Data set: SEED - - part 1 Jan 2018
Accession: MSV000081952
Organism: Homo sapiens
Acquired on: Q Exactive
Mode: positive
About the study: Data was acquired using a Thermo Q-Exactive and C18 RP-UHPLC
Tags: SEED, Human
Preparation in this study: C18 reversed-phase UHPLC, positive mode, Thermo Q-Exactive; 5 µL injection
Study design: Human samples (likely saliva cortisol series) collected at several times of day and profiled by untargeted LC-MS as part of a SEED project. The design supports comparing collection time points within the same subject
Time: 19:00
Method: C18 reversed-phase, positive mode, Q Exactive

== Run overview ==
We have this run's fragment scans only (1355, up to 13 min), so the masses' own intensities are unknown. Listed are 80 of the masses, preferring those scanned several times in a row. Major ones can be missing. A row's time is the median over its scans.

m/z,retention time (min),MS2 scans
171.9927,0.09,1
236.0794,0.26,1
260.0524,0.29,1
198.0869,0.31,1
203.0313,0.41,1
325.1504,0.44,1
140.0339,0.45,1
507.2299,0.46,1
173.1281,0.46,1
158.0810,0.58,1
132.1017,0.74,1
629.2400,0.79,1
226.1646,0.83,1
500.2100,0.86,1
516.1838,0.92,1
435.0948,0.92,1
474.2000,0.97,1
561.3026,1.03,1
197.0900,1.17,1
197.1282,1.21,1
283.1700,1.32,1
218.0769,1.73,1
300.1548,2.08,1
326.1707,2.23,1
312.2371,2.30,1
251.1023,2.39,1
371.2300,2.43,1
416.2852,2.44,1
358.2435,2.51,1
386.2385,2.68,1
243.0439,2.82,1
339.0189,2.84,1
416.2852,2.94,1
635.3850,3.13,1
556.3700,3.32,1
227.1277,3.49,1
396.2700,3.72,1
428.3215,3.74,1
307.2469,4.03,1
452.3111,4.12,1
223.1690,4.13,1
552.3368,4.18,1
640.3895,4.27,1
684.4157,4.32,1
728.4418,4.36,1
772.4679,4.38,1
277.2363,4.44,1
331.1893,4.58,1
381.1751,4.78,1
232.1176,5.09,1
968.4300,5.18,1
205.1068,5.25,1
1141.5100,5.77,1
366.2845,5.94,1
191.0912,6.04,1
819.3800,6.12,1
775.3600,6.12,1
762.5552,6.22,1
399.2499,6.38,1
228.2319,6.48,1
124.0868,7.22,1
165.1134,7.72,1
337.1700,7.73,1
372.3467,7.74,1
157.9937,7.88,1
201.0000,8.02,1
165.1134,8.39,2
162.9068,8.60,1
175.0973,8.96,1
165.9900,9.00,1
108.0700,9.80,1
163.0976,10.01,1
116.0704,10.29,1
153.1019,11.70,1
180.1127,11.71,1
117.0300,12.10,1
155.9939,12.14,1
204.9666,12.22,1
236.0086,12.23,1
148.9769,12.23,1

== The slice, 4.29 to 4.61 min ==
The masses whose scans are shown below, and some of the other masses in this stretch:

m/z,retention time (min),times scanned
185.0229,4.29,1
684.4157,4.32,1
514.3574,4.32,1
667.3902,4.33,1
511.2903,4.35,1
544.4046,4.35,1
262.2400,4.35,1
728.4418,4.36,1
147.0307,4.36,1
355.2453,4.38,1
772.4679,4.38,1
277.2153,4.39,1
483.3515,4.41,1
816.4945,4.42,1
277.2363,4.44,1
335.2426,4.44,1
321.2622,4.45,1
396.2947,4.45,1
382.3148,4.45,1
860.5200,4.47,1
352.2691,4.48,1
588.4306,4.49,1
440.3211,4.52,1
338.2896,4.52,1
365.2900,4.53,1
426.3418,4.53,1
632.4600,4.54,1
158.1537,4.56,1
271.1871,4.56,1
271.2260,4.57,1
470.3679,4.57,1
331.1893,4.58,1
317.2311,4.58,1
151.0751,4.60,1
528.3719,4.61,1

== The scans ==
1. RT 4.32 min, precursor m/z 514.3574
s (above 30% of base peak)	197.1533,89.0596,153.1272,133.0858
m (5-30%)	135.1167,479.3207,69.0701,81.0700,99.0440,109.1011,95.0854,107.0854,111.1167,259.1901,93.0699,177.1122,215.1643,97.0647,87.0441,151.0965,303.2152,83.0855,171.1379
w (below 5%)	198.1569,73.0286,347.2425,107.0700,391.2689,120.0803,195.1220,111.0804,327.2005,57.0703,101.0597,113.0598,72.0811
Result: C24H52NO10+; most likely C24H48O10 as [M+NH4]+. No structure assigned.
Candidates for C24H48O10 [M+NH4]+, with the chance of each:
  O=C(CCCCCCCCCO)OCCOCCOCCOCCOCCOCCOCCO (in silico) 12%
  not listed 88%
Peaks:
  479.3207 C24H47O9+
  259.1901 C14H27O4+
  215.1643 C12H23O3+
  197.1533 C12H21O2+
  177.1122 C8H17O4+
  171.1379 C10H19O2+
  153.1272 C10H17O+
  151.0965 C6H15O4+
  135.1167 C10H15+
  133.0858 C6H13O3+
  111.1167 C8H15+
  109.1011 C8H13+
  107.0854 C8H11+
  99.0440 C5H7O2+
  97.0647 C6H9O+
  95.0854 C7H11+
  93.0699 C7H9+
  89.0596 C4H9O2+
  87.0441 C4H7O2+
  83.0855 C6H11+
  81.0700 C6H9+
  69.0701 C5H9+

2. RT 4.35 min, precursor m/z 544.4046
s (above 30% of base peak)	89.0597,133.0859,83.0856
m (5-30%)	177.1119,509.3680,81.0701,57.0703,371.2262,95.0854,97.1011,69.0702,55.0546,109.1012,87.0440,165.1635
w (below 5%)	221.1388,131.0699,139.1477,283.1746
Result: C26H58NO10+; most likely C26H54O10 as [M+NH4]+. No structure assigned.
Candidates for C26H54O10 [M+NH4]+, with the chance of each:
  CCCCCCCCC(O)COCCOCCOCCOCCOCCOCCOCCOCCO 34%
  OCCCCCCCCCCOCCOCCOCCOCCOCCOCCOCCOCCO (in silico) 5%
  not listed 61%
Peaks:
  509.3680 C26H53O9+
  371.2262 C16H35O9+
  283.1746 C12H27O7+
  221.1388 C10H21O5+
  177.1119 C8H17O4+
  165.1635 C12H21+
  139.1477 C10H19+
  133.0859 C6H13O3+
  131.0699 C6H11O3+
  109.1012 C8H13+
  97.1011 C7H13+
  95.0854 C7H11+
  89.0597 C4H9O2+
  87.0440 C4H7O2+
  83.0856 C6H11+
  81.0701 C6H9+
  69.0702 C5H9+
  57.0703 C4H9+
  55.0546 C4H7+

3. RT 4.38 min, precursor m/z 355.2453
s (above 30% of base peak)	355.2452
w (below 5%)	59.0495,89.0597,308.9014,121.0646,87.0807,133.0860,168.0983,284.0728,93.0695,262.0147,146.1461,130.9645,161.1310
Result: By mass alone: 133.0860 C6H13O3+, 121.0646 C8H9O+, 93.0695 C7H9+, 89.0597 C4H9O2+, 87.0807 C5H11O+, 59.0495 C3H7O+. Commonly read as 133.0860 (polyethylene glycol unit), 89.0597 (polyethylene glycol unit), though other structures fit. No formula scored well. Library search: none.

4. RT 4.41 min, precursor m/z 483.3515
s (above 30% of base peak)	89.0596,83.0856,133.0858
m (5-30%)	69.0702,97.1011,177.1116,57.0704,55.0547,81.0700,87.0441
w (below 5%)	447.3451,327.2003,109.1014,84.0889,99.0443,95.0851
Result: Composition C24H51O9+; not identified further. This ion alone may not settle the call.
Peaks:
  177.1116 C8H17O4+
  133.0858 C6H13O3+
  97.1011 C7H13+
  89.0596 C4H9O2+
  87.0441 C4H7O2+
  83.0856 C6H11+
  81.0700 C6H9+
  69.0702 C5H9+
  57.0704 C4H9+
  55.0547 C4H7+

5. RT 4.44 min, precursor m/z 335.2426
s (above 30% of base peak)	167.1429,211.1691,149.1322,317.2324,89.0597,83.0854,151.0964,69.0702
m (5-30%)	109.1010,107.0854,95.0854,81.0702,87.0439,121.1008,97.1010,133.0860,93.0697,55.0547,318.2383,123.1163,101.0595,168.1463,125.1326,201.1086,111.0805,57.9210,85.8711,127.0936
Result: Composition C17H35O6+; not identified further. This ion alone may not settle the call.
Peaks:
  317.2324 C17H33O5+
  167.1429 C11H19O+
  151.0964 C6H15O4+
  149.1322 C11H17+
  133.0860 C6H13O3+
  125.1326 C9H17+
  123.1163 C9H15+
  121.1008 C9H13+
  111.0805 C7H11O+
  109.1010 C8H13+
  107.0854 C8H11+
  101.0595 C5H9O2+
  97.1010 C7H13+
  95.0854 C7H11+
  93.0697 C7H9+
  89.0597 C4H9O2+
  87.0439 C4H7O2+
  83.0854 C6H11+
  81.0702 C6H9+
  69.0702 C5H9+
  55.0547 C4H7+

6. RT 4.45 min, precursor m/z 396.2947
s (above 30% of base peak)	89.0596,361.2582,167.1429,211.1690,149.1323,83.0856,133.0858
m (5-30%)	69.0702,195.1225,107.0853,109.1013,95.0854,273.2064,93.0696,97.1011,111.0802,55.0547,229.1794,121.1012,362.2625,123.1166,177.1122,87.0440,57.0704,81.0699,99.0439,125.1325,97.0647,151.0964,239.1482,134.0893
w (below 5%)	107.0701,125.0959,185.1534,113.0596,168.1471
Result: C19H42NO7+; most likely C19H38O7 as [M+NH4]+. No structure assigned.
Candidates for C19H38O7 [M+NH4]+, with the chance of each:
  O=C(CCCCCCCCCCO)OCCOCCOCCOCCO (in silico) 12%
  not listed 88%
Peaks:
  361.2582 C19H37O6+
  239.1482 C10H23O6+
  211.1690 C13H23O2+
  195.1225 C8H19O5+
  177.1122 C8H17O4+
  167.1429 C11H19O+
  151.0964 C6H15O4+
  149.1323 C11H17+
  133.0858 C6H13O3+
  125.1325 C9H17+
  125.0959 C8H13O+
  123.1166 C9H15+
  121.1012 C9H13+
  111.0802 C7H11O+
  109.1013 C8H13+
  107.0853 C8H11+
  107.0701 C4H11O3+
  99.0439 C5H7O2+
  97.1011 C7H13+
  97.0647 C6H9O+
  95.0854 C7H11+
  93.0696 C7H9+
  89.0596 C4H9O2+
  87.0440 C4H7O2+
  83.0856 C6H11+
  81.0699 C6H9+
  69.0702 C5H9+
  57.0704 C4H9+
  55.0547 C4H7+

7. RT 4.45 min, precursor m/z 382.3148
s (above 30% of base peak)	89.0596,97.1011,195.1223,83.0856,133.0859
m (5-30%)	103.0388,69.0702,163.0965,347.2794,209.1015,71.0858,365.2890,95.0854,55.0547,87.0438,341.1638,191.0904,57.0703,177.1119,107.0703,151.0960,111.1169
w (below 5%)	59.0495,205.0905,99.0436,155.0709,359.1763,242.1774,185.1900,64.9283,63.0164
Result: C19H44NO6+; most likely C19H40O6 as [M+NH4]+. No structure assigned.
Candidates for C19H40O6 [M+NH4]+, with the chance of each:
  CCCCCCCCCC(O)COCCOCCOCCOCCO 13%
  not listed 87%
Peaks:
  365.2890 C19H41O6+
  347.2794 C19H39O5+
  209.1015 C8H17O6+
  195.1223 C8H19O5+
  191.0904 C8H15O5+
  177.1119 C8H17O4+
  163.0965 C7H15O4+
  155.0709 C8H11O3+
  151.0960 C6H15O4+
  133.0859 C6H13O3+
  111.1169 C8H15+
  107.0703 C4H11O3+
  103.0388 C4H7O3+
  99.0436 C5H7O2+
  97.1011 C7H13+
  95.0854 C7H11+
  89.0596 C4H9O2+
  87.0438 C4H7O2+
  83.0856 C6H11+
  71.0858 C5H11+
  69.0702 C5H9+
  59.0495 C3H7O+
  57.0703 C4H9+
  55.0547 C4H7+

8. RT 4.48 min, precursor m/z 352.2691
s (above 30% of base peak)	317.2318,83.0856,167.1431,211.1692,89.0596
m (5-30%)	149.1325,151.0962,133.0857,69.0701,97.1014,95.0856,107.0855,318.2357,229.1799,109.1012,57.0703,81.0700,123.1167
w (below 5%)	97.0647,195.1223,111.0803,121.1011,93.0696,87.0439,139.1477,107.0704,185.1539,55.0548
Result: C17H38NO6+; most likely C17H34O6 as [M+NH4]+. No structure assigned.
Candidates for C17H34O6 [M+NH4]+, with the chance of each:
  O=C(CCCCCCCCCCO)OCCOCCOCCO (in silico) 12%
  not listed 88%
Peaks:
  317.2318 C17H33O5+
  167.1431 C11H19O+
  151.0962 C6H15O4+
  149.1325 C11H17+
  133.0857 C6H13O3+
  123.1167 C9H15+
  109.1012 C8H13+
  107.0855 C8H11+
  97.1014 C7H13+
  95.0856 C7H11+
  89.0596 C4H9O2+
  83.0856 C6H11+
  81.0700 C6H9+
  69.0701 C5H9+
  57.0703 C4H9+

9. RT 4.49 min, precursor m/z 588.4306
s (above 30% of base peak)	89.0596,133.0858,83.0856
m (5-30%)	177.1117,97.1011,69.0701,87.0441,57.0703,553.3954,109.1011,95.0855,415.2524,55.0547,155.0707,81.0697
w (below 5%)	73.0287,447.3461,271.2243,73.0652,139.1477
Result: C28H62NO11+; most likely C28H58O11 as [M+NH4]+. No structure assigned.
Candidates for C28H58O11 [M+NH4]+, with the chance of each:
  CCCCCCCCC(O)COCCOCCOCCOCCOCCOCCOCCOCCOCCO 25%
  OCCCCCCCCCCOCCOCCOCCOCCOCCOCCOCCOCCOCCO (in silico) 9%
  not listed 66%
Peaks:
  553.3954 C28H57O10+
  415.2524 C18H39O10+
  177.1117 C8H17O4+
  155.0707 C8H11O3+
  133.0858 C6H13O3+
  109.1011 C8H13+
  97.1011 C7H13+
  95.0855 C7H11+
  89.0596 C4H9O2+
  87.0441 C4H7O2+
  83.0856 C6H11+
  81.0697 C6H9+
  69.0701 C5H9+
  57.0703 C4H9+
  55.0547 C4H7+

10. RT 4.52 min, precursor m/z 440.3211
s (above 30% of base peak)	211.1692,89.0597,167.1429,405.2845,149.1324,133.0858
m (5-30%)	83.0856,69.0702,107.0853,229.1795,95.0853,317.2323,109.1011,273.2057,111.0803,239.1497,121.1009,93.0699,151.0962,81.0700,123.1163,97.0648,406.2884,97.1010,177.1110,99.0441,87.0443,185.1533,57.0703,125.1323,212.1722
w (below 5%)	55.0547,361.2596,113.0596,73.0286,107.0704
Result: C21H46NO8+; most likely C21H42O8 as [M+NH4]+. No structure assigned.
Peaks:
  405.2845 C21H41O7+
  361.2596 C19H37O6+
  239.1497 C10H23O6+
  229.1795 C13H25O3+
  211.1692 C13H23O2+
  185.1533 C11H21O2+
  177.1110 C8H17O4+
  167.1429 C11H19O+
  151.0962 C6H15O4+
  149.1324 C11H17+
  133.0858 C6H13O3+
  125.1323 C9H17+
  123.1163 C9H15+
  121.1009 C9H13+
  111.0803 C7H11O+
  109.1011 C8H13+
  107.0853 C8H11+
  99.0441 C5H7O2+
  97.1010 C7H13+
  97.0648 C6H9O+
  95.0853 C7H11+
  93.0699 C7H9+
  89.0597 C4H9O2+
  87.0443 C4H7O2+
  83.0856 C6H11+
  81.0700 C6H9+
  69.0702 C5H9+
  57.0703 C4H9+
  55.0547 C4H7+

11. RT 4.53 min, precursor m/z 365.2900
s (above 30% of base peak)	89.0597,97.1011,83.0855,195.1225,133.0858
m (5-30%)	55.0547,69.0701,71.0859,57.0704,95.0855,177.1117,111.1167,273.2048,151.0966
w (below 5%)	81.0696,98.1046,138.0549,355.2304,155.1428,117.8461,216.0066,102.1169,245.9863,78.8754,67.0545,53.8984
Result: C19H41O6+; most likely C19H40O6 as [M+H]+. No structure assigned.
Candidates for C19H40O6 [M+H]+, with the chance of each:
  CCCCCCCCCC(O)COCCOCCOCCOCCO 16%
  OCCCCCCCCCCCOCCOCCOCCOCCO (in silico) 4%
  not listed 80%
Peaks:
  195.1225 C8H19O5+
  177.1117 C8H17O4+
  151.0966 C6H15O4+
  133.0858 C6H13O3+
  111.1167 C8H15+
  97.1011 C7H13+
  95.0855 C7H11+
  89.0597 C4H9O2+
  83.0855 C6H11+
  81.0696 C6H9+
  71.0859 C5H11+
  69.0701 C5H9+
  57.0704 C4H9+
  55.0547 C4H7+

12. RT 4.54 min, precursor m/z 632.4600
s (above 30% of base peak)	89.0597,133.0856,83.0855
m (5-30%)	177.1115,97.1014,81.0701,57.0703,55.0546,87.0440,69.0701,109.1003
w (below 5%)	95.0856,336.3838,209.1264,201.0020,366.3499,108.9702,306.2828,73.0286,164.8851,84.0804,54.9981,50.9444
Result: C30H66NO12+; most likely C30H62O12 as [M+NH4]+. No structure assigned. Likely class: Organooxygen compounds.
Candidates for C30H62O12 [M+NH4]+, with the chance of each:
  OCCCCCCCCCCOCCOCCOCCOCCOCCOCCOCCOCCOCCOCCO (in silico) 9%
  CCCCCCCCC(O)COCCOCCOCCOCCOCCOCCOCCOCCOCCOCCO (in silico) 5%
  not listed 86%
Peaks:
  201.0020 C7H5O7+
  177.1115 C8H17O4+
  133.0856 C6H13O3+
  109.1003 C8H13+
  97.1014 C7H13+
  95.0856 C7H11+
  89.0597 C4H9O2+
  87.0440 C4H7O2+
  83.0855 C6H11+
  81.0701 C6H9+
  69.0701 C5H9+
  57.0703 C4H9+
  55.0546 C4H7+

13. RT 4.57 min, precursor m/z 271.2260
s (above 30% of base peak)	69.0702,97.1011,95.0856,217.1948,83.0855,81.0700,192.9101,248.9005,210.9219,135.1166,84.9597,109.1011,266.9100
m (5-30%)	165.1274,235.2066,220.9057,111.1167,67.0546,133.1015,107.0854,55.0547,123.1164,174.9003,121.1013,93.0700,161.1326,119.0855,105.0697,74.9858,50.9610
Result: Composition C16H31O3+; not identified further.
Peaks:
  235.2066 C16H27O+
  217.1948 C16H25+
  135.1166 C10H15+
  133.1015 C10H13+
  123.1164 C9H15+
  121.1013 C9H13+
  119.0855 C9H11+
  111.1167 C8H15+
  109.1011 C8H13+
  107.0854 C8H11+
  105.0697 C8H9+
  97.1011 C7H13+
  95.0856 C7H11+
  93.0700 C7H9+
  83.0855 C6H11+
  81.0700 C6H9+
  69.0702 C5H9+
  67.0546 C5H7+
  55.0547 C4H7+

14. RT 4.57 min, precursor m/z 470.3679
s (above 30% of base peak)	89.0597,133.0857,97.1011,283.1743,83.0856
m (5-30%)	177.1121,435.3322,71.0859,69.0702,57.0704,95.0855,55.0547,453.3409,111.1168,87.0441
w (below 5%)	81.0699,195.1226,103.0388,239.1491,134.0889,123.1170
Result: C23H52NO8+; most likely C23H48O8 as [M+NH4]+. No structure assigned.
Candidates for C23H48O8 [M+NH4]+, with the chance of each:
  CCCCCCCCCC(O)COCCOCCOCCOCCOCCOCCO 26%
  OCCCCCCCCCCCOCCOCCOCCOCCOCCOCCO (in silico) 9%
  not listed 65%
Peaks:
  453.3409 C23H49O8+
  435.3322 C23H47O7+
  283.1743 C12H27O7+
  177.1121 C8H17O4+
  133.0857 C6H13O3+
  111.1168 C8H15+
  97.1011 C7H13+
  95.0855 C7H11+
  89.0597 C4H9O2+
  87.0441 C4H7O2+
  83.0856 C6H11+
  71.0859 C5H11+
  69.0702 C5H9+
  57.0704 C4H9+
  55.0547 C4H7+

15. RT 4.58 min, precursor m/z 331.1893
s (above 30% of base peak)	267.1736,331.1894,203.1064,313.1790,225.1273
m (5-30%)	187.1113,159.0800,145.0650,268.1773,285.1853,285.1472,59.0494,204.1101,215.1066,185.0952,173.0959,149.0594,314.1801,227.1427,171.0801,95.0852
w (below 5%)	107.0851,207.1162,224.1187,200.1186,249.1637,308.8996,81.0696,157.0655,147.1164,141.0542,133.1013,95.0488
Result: Composition C20H27O4+; not identified further.
Peaks:
  331.1894 precursor
  313.1790 C20H25O3+
  285.1853 C19H25O2+
  285.1472 C18H21O3+
  267.1736 C19H23O+
  227.1427 C16H19O+
  225.1273 C16H17O+
  215.1066 C14H15O2+
  203.1064 C13H15O2+
  187.1113 C13H15O+
  185.0952 C13H13O+
  173.0959 C12H13O+
  171.0801 C12H11O+
  159.0800 C11H11O+
  149.0594 C9H9O2+
  145.0650 C10H9O+
  95.0852 C7H11+
  59.0494 C3H7O+

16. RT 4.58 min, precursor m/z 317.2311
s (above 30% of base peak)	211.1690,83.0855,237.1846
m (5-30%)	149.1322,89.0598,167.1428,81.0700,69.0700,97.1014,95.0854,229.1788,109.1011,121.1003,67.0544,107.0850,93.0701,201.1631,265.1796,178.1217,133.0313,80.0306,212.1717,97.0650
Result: Composition C17H33O5+; not identified further. Likely class: Fatty Acyls.
Peaks:
  265.1796 C16H25O3+
  237.1846 C15H25O2+
  229.1788 C13H25O3+
  211.1690 C13H23O2+
  201.1631 C15H21+
  167.1428 C11H19O+
  149.1322 C11H17+
  121.1003 C9H13+
  109.1011 C8H13+
  107.0850 C8H11+
  97.1014 C7H13+
  97.0650 C6H9O+
  95.0854 C7H11+
  93.0701 C7H9+
  83.0855 C6H11+
  81.0700 C6H9+
  69.0700 C5H9+
  67.0544 C5H7+

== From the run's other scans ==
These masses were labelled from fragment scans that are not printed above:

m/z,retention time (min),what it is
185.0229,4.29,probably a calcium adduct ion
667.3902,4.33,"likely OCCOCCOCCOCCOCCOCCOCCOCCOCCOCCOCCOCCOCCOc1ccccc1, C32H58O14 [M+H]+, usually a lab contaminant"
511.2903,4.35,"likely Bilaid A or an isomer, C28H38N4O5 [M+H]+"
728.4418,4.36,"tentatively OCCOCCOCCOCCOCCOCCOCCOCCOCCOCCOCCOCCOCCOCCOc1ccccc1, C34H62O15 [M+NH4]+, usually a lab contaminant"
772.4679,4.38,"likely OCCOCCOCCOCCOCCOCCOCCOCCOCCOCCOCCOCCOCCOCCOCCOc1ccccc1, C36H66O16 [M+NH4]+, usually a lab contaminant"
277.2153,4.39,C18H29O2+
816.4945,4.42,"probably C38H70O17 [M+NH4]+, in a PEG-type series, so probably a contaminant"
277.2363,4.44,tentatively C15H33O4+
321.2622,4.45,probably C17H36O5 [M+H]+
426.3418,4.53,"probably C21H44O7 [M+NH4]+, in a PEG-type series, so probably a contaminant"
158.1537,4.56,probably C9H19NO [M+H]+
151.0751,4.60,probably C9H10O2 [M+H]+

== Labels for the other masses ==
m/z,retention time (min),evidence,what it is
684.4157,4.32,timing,"probably [M+NH4]+ of the molecule that gives 667.3902 (C32H58O14), usually a lab contaminant"
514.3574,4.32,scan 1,probably C24H48O10 [M+NH4]+
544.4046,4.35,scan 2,"probably C26H54O10 [M+NH4]+, in a PEG-type series, so probably a contaminant"
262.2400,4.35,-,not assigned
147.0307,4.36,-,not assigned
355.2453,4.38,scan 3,not assigned
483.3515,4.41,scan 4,probably C24H51O9+
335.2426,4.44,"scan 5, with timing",probably [M+H]+ of the molecule that gives 352.2691 (C17H34O6)
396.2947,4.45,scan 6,probably C19H38O7 [M+NH4]+
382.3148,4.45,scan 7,"probably C19H40O6 [M+NH4]+, in a PEG-type series, so probably a contaminant"
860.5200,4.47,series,"probably a PEG-type polymer or detergent, in a series with steps of C2H4O"
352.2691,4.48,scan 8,probably C17H34O6 [M+NH4]+
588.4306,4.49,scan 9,"probably C28H58O11 [M+NH4]+, in a PEG-type series, so probably a contaminant"
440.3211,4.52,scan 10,probably C21H42O8 [M+NH4]+
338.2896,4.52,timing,probably [M+NH4]+ of the molecule that gives 321.2622 (C17H36O5)
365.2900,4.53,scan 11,probably C19H40O6 [M+H]+
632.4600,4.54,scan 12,probably C30H62O12 [M+NH4]+
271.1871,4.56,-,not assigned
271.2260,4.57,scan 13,C16H31O3+
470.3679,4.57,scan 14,"probably C23H48O8 [M+NH4]+, in a PEG-type series, so probably a contaminant"
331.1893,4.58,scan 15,C20H27O4+
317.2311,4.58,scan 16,C17H33O5+
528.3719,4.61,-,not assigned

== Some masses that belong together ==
- At 4.33 min, 2 masses probably come from one molecule, likely OCCOCCOCCOCCOCCOCCOCCOCCOCCOCCOCCOCCOCCOc1ccccc1 (C32H58O14), usually a lab contaminant: 667.3902 [M+H]+ and 684.4157 [M+NH4]+.
- At 4.45 min, 2 masses probably come from one molecule, C17H36O5: 321.2622 [M+H]+ and 338.2896 [M+NH4]+.
- At 4.48 min, 2 masses probably come from one molecule, C17H34O6: 352.2691 [M+NH4]+ and 335.2426 [M+H]+.